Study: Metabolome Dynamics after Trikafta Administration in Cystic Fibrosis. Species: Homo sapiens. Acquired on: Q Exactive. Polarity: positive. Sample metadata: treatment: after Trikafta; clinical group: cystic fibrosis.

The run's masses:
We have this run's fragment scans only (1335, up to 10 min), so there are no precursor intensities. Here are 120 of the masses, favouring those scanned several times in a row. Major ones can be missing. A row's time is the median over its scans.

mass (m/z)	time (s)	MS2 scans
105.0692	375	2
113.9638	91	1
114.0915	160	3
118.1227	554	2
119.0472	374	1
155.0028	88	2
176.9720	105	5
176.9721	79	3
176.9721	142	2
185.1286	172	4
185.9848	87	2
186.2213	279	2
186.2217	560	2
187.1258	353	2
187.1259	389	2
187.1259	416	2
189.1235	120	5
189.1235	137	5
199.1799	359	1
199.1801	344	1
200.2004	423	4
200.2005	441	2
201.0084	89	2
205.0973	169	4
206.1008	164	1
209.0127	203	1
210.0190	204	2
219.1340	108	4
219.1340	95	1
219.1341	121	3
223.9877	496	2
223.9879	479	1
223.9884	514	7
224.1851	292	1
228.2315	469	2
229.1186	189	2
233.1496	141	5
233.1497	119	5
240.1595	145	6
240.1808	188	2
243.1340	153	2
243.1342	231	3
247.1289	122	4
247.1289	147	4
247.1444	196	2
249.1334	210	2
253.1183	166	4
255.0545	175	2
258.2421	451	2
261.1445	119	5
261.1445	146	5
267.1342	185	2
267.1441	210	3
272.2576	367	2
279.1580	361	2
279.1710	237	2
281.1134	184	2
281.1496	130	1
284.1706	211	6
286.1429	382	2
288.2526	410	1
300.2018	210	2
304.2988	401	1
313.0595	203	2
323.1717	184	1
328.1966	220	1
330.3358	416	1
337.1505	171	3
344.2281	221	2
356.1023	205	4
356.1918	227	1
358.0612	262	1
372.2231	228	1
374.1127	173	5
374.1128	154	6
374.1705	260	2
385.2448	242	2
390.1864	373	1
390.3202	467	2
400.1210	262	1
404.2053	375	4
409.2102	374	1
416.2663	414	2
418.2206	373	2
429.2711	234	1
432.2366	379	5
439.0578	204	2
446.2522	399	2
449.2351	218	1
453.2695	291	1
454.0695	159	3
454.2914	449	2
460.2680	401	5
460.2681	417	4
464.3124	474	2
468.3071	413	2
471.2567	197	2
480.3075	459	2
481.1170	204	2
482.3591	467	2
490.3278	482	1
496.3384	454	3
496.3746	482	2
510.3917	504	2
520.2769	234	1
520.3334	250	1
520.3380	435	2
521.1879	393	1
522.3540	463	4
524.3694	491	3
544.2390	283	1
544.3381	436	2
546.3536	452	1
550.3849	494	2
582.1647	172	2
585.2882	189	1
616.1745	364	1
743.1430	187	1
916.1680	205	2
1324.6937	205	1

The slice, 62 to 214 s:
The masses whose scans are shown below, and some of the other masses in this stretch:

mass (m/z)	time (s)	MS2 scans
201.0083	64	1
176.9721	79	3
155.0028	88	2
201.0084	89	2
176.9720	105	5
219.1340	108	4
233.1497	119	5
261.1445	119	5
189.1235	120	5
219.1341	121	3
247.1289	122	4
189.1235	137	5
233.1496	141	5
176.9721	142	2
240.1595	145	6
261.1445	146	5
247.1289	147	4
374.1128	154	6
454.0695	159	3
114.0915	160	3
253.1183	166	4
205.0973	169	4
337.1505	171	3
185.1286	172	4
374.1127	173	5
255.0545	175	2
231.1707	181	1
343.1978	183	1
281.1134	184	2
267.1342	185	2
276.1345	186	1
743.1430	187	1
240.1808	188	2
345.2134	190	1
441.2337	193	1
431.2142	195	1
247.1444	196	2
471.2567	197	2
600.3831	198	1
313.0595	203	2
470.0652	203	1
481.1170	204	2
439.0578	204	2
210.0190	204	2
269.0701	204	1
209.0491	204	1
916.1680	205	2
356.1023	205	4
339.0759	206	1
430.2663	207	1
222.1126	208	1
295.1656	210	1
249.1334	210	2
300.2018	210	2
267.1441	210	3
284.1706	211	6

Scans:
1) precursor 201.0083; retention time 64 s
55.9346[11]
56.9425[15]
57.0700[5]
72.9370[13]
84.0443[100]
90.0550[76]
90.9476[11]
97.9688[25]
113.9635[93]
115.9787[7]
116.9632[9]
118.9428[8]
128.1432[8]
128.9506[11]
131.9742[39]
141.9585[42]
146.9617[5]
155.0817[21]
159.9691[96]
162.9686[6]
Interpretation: Likely inorganic or metal-containing ion. Estimated probability 0.80.

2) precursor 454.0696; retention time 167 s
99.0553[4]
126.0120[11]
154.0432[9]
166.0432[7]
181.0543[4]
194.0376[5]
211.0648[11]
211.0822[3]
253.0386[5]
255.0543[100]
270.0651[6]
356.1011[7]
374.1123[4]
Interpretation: Ion formula probably C13H20N5O9S2+. Estimated probability 0.61.
Peak formulas, by exact mass:
99.0553: C4H7N2O+
126.0120: C4H4N3S+
154.0432: C6H8N3S+
166.0432: C7H8N3S+
194.0376: C8H8N3OS+
211.0648: C8H11N4OS+
356.1011: C13H18N5O5S+
Chance of each structure for C13H19N5O9S2 [M+H]+:
SQ 26, CC(NS(=O)(=O)O)C(NC(=O)C(=NOC(C)(C)C(=O)O)c1csc(N)n1)C(=O)O, p=49%
something else, p=51%

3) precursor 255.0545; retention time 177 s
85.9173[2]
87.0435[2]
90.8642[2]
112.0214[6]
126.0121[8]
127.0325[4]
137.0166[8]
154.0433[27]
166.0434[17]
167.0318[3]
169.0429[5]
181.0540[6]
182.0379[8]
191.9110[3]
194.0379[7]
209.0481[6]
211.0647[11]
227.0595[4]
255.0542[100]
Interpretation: Composition C9H11N4O3S+; not identified further. Estimated probability 0.98.
Peak formulas, by exact mass:
87.0435: C4H7O2+
112.0214: C5H6NS+
126.0121: C4H4N3S+
127.0325: C5H7N2S+
137.0166: C6H5N2S+
154.0433: C6H8N3S+
166.0434: C7H8N3S+
167.0318: C6H5N3O3+•
169.0429: C7H9N2OS+
181.0540: C7H9N4S+
182.0379: C7H8N3OS+
194.0379: C8H8N3OS+
209.0481: C8H9N4OS+
211.0647: C8H11N4OS+
227.0595: C8H11N4O2S+
255.0542: precursor

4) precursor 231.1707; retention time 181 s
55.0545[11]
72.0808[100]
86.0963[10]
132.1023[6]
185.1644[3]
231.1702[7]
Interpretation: Ion C11H23N2O3+, likely [M+H]+ of C11H22N2O3; structure open. Estimated probability 1.00. Class: Carboxylic acids and derivatives.
Peak formulas, by exact mass:
55.0545: C4H7+
72.0808: C4H10N+
86.0963: C5H12N+
132.1023: C6H14NO2+
231.1702: precursor
Chance of each structure for C11H22N2O3 [M+H]+:
Valylleucine, CC(C)CC(NC(=O)C(N)C(C)C)C(=O)O, p=8%
ValylIsoleucine, CCC(C)C(NC(=O)C(N)C(C)C)C(=O)O, p=5%
something else, p=87%

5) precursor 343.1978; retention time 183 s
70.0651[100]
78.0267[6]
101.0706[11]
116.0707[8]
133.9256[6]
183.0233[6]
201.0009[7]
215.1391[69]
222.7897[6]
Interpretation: Ion C15H27N4O5+, likely [M+H]+ of C15H26N4O5; structure open. Estimated probability 0.96.
Peak formulas, by exact mass:
70.0651: C4H8N+
101.0706: C4H9N2O+
116.0707: C5H10NO2+
215.1391: C10H19N2O3+

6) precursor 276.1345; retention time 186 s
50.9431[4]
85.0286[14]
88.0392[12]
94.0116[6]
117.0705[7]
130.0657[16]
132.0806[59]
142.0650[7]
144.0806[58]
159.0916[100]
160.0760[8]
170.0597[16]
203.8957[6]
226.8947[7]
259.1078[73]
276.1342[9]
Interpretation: [M+H]+ of C14H17N3O3; probably tryptophylalanine, CC(NC(=O)C(N)Cc1c[nH]c2ccccc12)C(=O)O or a near isomer. Estimated probability 0.74.
Peak formulas, by exact mass:
85.0286: C4H5O2+
88.0392: C3H6NO2+
117.0705: C9H9+
130.0657: C9H8N+
132.0806: C9H10N+
142.0650: C10H8N+
144.0806: C10H10N+
159.0916: C10H11N2+
160.0760: C10H10NO+
170.0597: C11H8NO+
259.1078: C14H15N2O3+
276.1342: precursor

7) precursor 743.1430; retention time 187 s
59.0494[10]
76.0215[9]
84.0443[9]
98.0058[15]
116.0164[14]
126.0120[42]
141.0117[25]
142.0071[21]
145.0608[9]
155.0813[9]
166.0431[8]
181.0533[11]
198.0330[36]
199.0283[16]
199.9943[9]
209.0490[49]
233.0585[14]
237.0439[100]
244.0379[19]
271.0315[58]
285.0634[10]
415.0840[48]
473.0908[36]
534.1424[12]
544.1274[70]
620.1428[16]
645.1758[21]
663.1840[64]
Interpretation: Fragments with one fitting formula: 84.0443 C4H6NO+, 59.0494 C3H7O+.

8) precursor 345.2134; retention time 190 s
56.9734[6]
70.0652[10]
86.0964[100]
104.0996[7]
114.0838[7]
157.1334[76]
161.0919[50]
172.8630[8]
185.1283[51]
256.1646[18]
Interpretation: Ion C15H29N4O5+, likely [M+H]+ of C15H28N4O5; structure open. Estimated probability 0.99.
Peak formulas, by exact mass:
70.0652: C4H8N+
86.0964: C5H12N+
157.1334: C8H17N2O+
161.0919: C6H13N2O3+
185.1283: C9H17N2O2+
256.1646: C12H22N3O3+
Chance of each structure for C15H28N4O5 [M+H]+:
CC(C)CC(N)C(=O)NC(C)C(=O)NC(C)C(=O)NC(C)C(=O)O, p=9%
CCC(C)C(NC(=O)C(C)N)C(=O)NC(C)C(=O)NC(C)C(=O)O (in silico), p=6%
CC(C)CC(NC(=O)C(C)N)C(=O)NC(C)C(=O)NC(C)C(=O)O (in silico), p=6%
something else, p=79%

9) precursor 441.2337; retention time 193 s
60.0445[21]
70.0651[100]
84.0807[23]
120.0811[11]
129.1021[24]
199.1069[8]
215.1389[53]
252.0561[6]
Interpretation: Ion C20H33N4O7+, likely [M+H]+ of C20H32N4O7; structure open. Estimated probability 0.96. Class: Polypeptides.
Peak formulas, by exact mass:
60.0445: C2H6NO+
70.0651: C4H8N+
84.0807: C5H10N+
120.0811: C8H10N+
129.1021: C6H13N2O+
199.1069: C9H15N2O3+
215.1389: C10H19N2O3+
Chance of each structure for C20H32N4O7 [M+H]+:
CC(C)C(NC(=O)C1CCCN1C(=O)C(CCC(=O)O)NC(=O)C1CCCN1)C(=O)O (in silico), p=17%
CC(C)C(NC(=O)C1CCCN1C(=O)C1CCCN1C(=O)C(N)CCC(=O)O)C(=O)O (in silico), p=5%
something else, p=78%

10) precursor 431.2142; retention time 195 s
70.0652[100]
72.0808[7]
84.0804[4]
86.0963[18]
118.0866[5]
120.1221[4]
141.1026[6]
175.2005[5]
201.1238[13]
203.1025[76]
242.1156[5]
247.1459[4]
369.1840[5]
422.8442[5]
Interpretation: Ion C18H31N4O8+, likely [M+H]+ of C18H30N4O8; structure open. Estimated probability 0.98.
Peak formulas, by exact mass:
70.0652: C4H8N+
72.0808: C4H10N+
84.0804: C5H10N+
86.0963: C5H12N+
118.0866: C5H12NO2+
141.1026: C7H13N2O+
201.1238: C9H17N2O3+
203.1025: C8H15N2O4+
242.1156: C15H16NO2+
Chance of each structure for C18H30N4O8 [M+H]+:
CCC(C)C(NC(=O)C(N)CC(=O)O)C(=O)N1CCCC1C(=O)NC(CO)C(=O)O (in silico), p=11%
CC(C)CC(NC(=O)C(N)CC(=O)O)C(=O)N1CCCC1C(=O)NC(CO)C(=O)O (in silico), p=6%
something else, p=83%

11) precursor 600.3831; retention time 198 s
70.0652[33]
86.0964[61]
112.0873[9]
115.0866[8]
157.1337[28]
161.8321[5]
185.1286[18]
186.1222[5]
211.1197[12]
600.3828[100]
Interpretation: Composition C26H50N9O7+; not identified further. Estimated probability 0.98.
Peak formulas, by exact mass:
70.0652: C4H8N+
86.0964: C5H12N+
112.0873: C5H10N3+
115.0866: C5H11N2O+
157.1337: C8H17N2O+
185.1286: C9H17N2O2+
186.1222: C8H16N3O2+
600.3828: precursor

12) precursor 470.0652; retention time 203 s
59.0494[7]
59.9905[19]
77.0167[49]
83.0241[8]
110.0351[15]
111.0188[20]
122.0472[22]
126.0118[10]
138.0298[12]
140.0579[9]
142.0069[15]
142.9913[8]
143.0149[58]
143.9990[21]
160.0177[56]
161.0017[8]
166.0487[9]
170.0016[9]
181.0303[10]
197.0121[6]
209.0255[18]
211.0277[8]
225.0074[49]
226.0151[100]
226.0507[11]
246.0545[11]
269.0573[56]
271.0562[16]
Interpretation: Fragments with one fitting formula: 83.0241 C3H3N2O+, 59.0494 C3H7O+.

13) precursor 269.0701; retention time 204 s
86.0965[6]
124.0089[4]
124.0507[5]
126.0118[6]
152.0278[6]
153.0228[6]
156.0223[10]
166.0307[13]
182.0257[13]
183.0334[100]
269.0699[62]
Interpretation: Ion C10H13N4O3S+; neutral C10H12N4O3S, RDBE 7; structure open.
Peak formulas, by exact mass:
124.0507: C5H6N3O+
126.0118: C4H4N3S+
152.0278: C6H6N3S+
153.0228: C5H5N4S+
156.0223: C5H6N3OS+
166.0307: C8H8NOS+
182.0257: C8H8NO2S+
183.0334: C6H7N4OS+
269.0699: precursor

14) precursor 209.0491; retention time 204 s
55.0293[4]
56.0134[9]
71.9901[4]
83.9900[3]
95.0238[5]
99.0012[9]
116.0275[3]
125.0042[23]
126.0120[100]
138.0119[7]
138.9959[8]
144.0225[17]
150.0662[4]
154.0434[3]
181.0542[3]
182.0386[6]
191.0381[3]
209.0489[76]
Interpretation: Composition C8H9N4OS+; not identified further. Estimated probability 0.99.
Peak formulas, by exact mass:
55.0293: C2H3N2+
56.0134: C2H2NO+
71.9901: C2H2NS+
95.0238: C4H3N2O+
99.0012: C3H3N2S+
126.0120: C4H4N3S+
138.0119: C5H4N3S+
138.9959: C5H3N2OS+
144.0225: C4H6N3OS+
150.0662: C7H8N3O+
182.0386: C7H8N3OS+
209.0489: precursor

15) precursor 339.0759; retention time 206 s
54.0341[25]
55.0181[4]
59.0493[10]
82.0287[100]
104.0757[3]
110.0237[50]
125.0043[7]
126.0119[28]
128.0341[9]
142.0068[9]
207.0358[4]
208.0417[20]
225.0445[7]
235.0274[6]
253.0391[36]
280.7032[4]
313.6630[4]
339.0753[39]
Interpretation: Ion formula probably C13H15N4O5S+. Another ion of the same compound would help confirm this. Estimated probability 0.87.
Peak formulas, by exact mass:
54.0341: C3H4N+
55.0181: C3H3O+
59.0493: C3H7O+
82.0287: C4H4NO+
110.0237: C5H4NO2+
125.0043: C6H5OS+
126.0119: C4H4N3S+
128.0341: C5H6NO3+
142.0068: C4H4N3OS+
208.0417: C10H10NO2S+
225.0445: C8H9N4O2S+
235.0274: C9H7N4O2S+
253.0391: C9H9N4O3S+
339.0753: precursor

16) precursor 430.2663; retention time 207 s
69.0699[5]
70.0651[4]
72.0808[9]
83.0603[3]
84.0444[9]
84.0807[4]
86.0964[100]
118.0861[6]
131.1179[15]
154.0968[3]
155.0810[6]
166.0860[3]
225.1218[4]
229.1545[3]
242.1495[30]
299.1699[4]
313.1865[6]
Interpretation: Ion C19H36N5O6+, likely [M+H]+ of C19H35N5O6; structure open. Estimated probability 0.98. Class: Carboxylic acids and derivatives.
Peak formulas, by exact mass:
69.0699: C5H9+
72.0808: C4H10N+
84.0444: C4H6NO+
84.0807: C5H10N+
86.0964: C5H12N+
118.0861: C5H12NO2+
131.1179: C6H15N2O+
155.0810: C7H11N2O2+
242.1495: C11H20N3O3+
313.1865: C14H25N4O4+
Chance of each structure for C19H35N5O6 [M+H]+:
CC(C)CC(N)C(=O)NC(CCC(N)=O)C(=O)NC(C)C(=O)NC(C(=O)O)C(C)C, p=24%
CCC(C)C(N)C(=O)NC(CCC(N)=O)C(=O)NC(C)C(=O)NC(C(=O)O)C(C)C (in silico), p=15%
something else, p=61%

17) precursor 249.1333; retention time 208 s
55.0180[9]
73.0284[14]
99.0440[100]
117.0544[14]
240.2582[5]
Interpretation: Composition C11H21O6+; not identified further. Estimated probability 0.99.
Peak formulas, by exact mass:
55.0180: C3H3O+
73.0284: C3H5O2+
99.0440: C5H7O2+
117.0544: C5H9O3+
Chance of each structure for C11H20O6 [M+H]+:
2-[2-[2-(2-hydroxyethoxy)ethoxy]ethoxy]ethyl prop-2-enoate, C=CC(=O)OCCOCCOCCOCCO, p=23%
O=C1CCOCCOCCOCCOCCO1 (in silico), p=4%
something else, p=73%

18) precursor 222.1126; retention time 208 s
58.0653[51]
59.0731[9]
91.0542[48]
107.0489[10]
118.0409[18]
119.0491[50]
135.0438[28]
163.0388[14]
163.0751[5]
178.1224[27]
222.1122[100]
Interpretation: Composition C12H16NO3+; not identified further. Estimated probability 1.00.
Peak formulas, by exact mass:
58.0653: C3H8N+
91.0542: C7H7+
107.0489: C7H7O+
118.0409: C8H6O+•
119.0491: C8H7O+
135.0438: C8H7O2+
163.0388: C9H7O3+
163.0751: C10H11O2+
178.1224: C11H16NO+
222.1122: precursor

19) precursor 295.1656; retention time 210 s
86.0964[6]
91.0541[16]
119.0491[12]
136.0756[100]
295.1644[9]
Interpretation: [M+H]+ of C15H22N2O4: H-Tyr-Leu-OH, CC(C)CC(NC(=O)C(N)Cc1ccc(O)cc1)C(=O)O, or an isomer much like it. Estimated probability 0.95.
Peak formulas, by exact mass:
86.0964: C5H12N+
91.0541: C7H7+
119.0491: C8H7O+
136.0756: C8H10NO+
295.1644: precursor
Chance of each structure for C15H22N2O4 [M+H]+:
H-Tyr-Leu-OH, CC(C)CC(NC(=O)C(N)Cc1ccc(O)cc1)C(=O)O, p=40%
H-Tyr-Ile-OH, CCC(C)C(NC(=O)C(N)Cc1ccc(O)cc1)C(=O)O, p=9%
something else, p=51%

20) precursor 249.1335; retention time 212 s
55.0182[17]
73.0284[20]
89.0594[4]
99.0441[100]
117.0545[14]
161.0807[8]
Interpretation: Composition C11H21O6+; not identified further. Estimated probability 0.99.
Peak formulas, by exact mass:
55.0182: C3H3O+
73.0284: C3H5O2+
99.0441: C5H7O2+
117.0545: C5H9O3+
161.0807: C7H13O4+
Chance of each structure for C11H20O6 [M+H]+:
2-[2-[2-(2-hydroxyethoxy)ethoxy]ethoxy]ethyl prop-2-enoate, C=CC(=O)OCCOCCOCCOCCO, p=23%
O=C1CCOCCOCCOCCOCCO1 (in silico), p=4%
something else, p=73%

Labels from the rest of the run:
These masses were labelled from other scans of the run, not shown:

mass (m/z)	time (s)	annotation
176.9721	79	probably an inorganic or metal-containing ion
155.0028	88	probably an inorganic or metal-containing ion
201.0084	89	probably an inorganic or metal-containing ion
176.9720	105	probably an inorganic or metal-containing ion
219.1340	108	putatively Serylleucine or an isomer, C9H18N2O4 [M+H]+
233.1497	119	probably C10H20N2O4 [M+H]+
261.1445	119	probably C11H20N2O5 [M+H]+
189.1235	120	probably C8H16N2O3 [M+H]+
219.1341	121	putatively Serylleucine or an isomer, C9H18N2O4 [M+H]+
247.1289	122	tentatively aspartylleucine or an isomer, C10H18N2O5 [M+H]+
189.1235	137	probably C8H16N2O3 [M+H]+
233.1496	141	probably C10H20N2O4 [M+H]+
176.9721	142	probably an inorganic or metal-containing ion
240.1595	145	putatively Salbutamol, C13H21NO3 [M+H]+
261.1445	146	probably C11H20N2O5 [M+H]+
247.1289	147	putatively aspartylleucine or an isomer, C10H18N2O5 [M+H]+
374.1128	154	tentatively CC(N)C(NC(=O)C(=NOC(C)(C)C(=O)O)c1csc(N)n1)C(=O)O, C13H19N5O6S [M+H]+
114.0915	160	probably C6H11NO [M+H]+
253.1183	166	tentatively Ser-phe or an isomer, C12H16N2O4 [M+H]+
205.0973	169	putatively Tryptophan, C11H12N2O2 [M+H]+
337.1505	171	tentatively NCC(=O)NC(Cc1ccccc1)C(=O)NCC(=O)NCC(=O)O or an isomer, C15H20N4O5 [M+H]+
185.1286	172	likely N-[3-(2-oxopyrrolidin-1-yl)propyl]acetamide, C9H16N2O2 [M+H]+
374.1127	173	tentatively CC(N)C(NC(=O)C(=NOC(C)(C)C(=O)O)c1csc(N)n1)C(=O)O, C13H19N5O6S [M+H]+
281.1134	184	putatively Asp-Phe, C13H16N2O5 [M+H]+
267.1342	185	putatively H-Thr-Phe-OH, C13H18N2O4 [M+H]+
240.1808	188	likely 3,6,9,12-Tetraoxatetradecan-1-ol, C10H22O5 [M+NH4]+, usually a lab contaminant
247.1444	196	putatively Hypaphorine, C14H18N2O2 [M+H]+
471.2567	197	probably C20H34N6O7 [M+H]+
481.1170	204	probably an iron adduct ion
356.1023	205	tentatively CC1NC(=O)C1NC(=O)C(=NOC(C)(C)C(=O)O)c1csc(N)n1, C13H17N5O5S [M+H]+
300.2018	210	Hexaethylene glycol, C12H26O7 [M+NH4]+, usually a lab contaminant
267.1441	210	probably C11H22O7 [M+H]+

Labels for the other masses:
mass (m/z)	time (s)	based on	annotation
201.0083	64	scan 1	probably an inorganic or metal-containing ion
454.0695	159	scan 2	tentatively C13H20N5O9S2+
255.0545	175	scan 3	C9H11N4O3S+
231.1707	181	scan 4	probably C11H22N2O3 [M+H]+
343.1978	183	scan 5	probably C15H26N4O5 [M+H]+
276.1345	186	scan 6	likely tryptophylalanine or an isomer, C14H17N3O3 [M+H]+
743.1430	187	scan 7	unassigned
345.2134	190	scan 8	probably C15H28N4O5 [M+H]+
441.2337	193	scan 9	probably C20H32N4O7 [M+H]+
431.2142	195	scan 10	probably C18H30N4O8 [M+H]+
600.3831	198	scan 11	C26H50N9O7+
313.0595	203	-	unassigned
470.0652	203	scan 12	unassigned
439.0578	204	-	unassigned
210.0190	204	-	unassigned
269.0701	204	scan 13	C10H13N4O3S+
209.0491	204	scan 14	C8H9N4OS+
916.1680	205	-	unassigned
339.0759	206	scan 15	tentatively C13H15N4O5S+
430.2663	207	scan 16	probably C19H35N5O6 [M+H]+
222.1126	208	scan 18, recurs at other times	C12H16NO3+ (perhaps background, or a peak's tail)
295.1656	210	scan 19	H-Tyr-Leu-OH or an isomer, C15H22N2O4 [M+H]+
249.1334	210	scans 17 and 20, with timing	probably [M+H-H2O]+ of the molecule that gives 267.1441 (C11H22O7)
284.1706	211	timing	probably [M+NH4]+ of the molecule that gives 267.1441 (C11H22O7)

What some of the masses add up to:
- At 210 s, 3 masses probably come from one molecule, C11H22O7: 267.1441 [M+H]+, 284.1706 [M+NH4]+ and 249.1334 [M+H-H2O]+.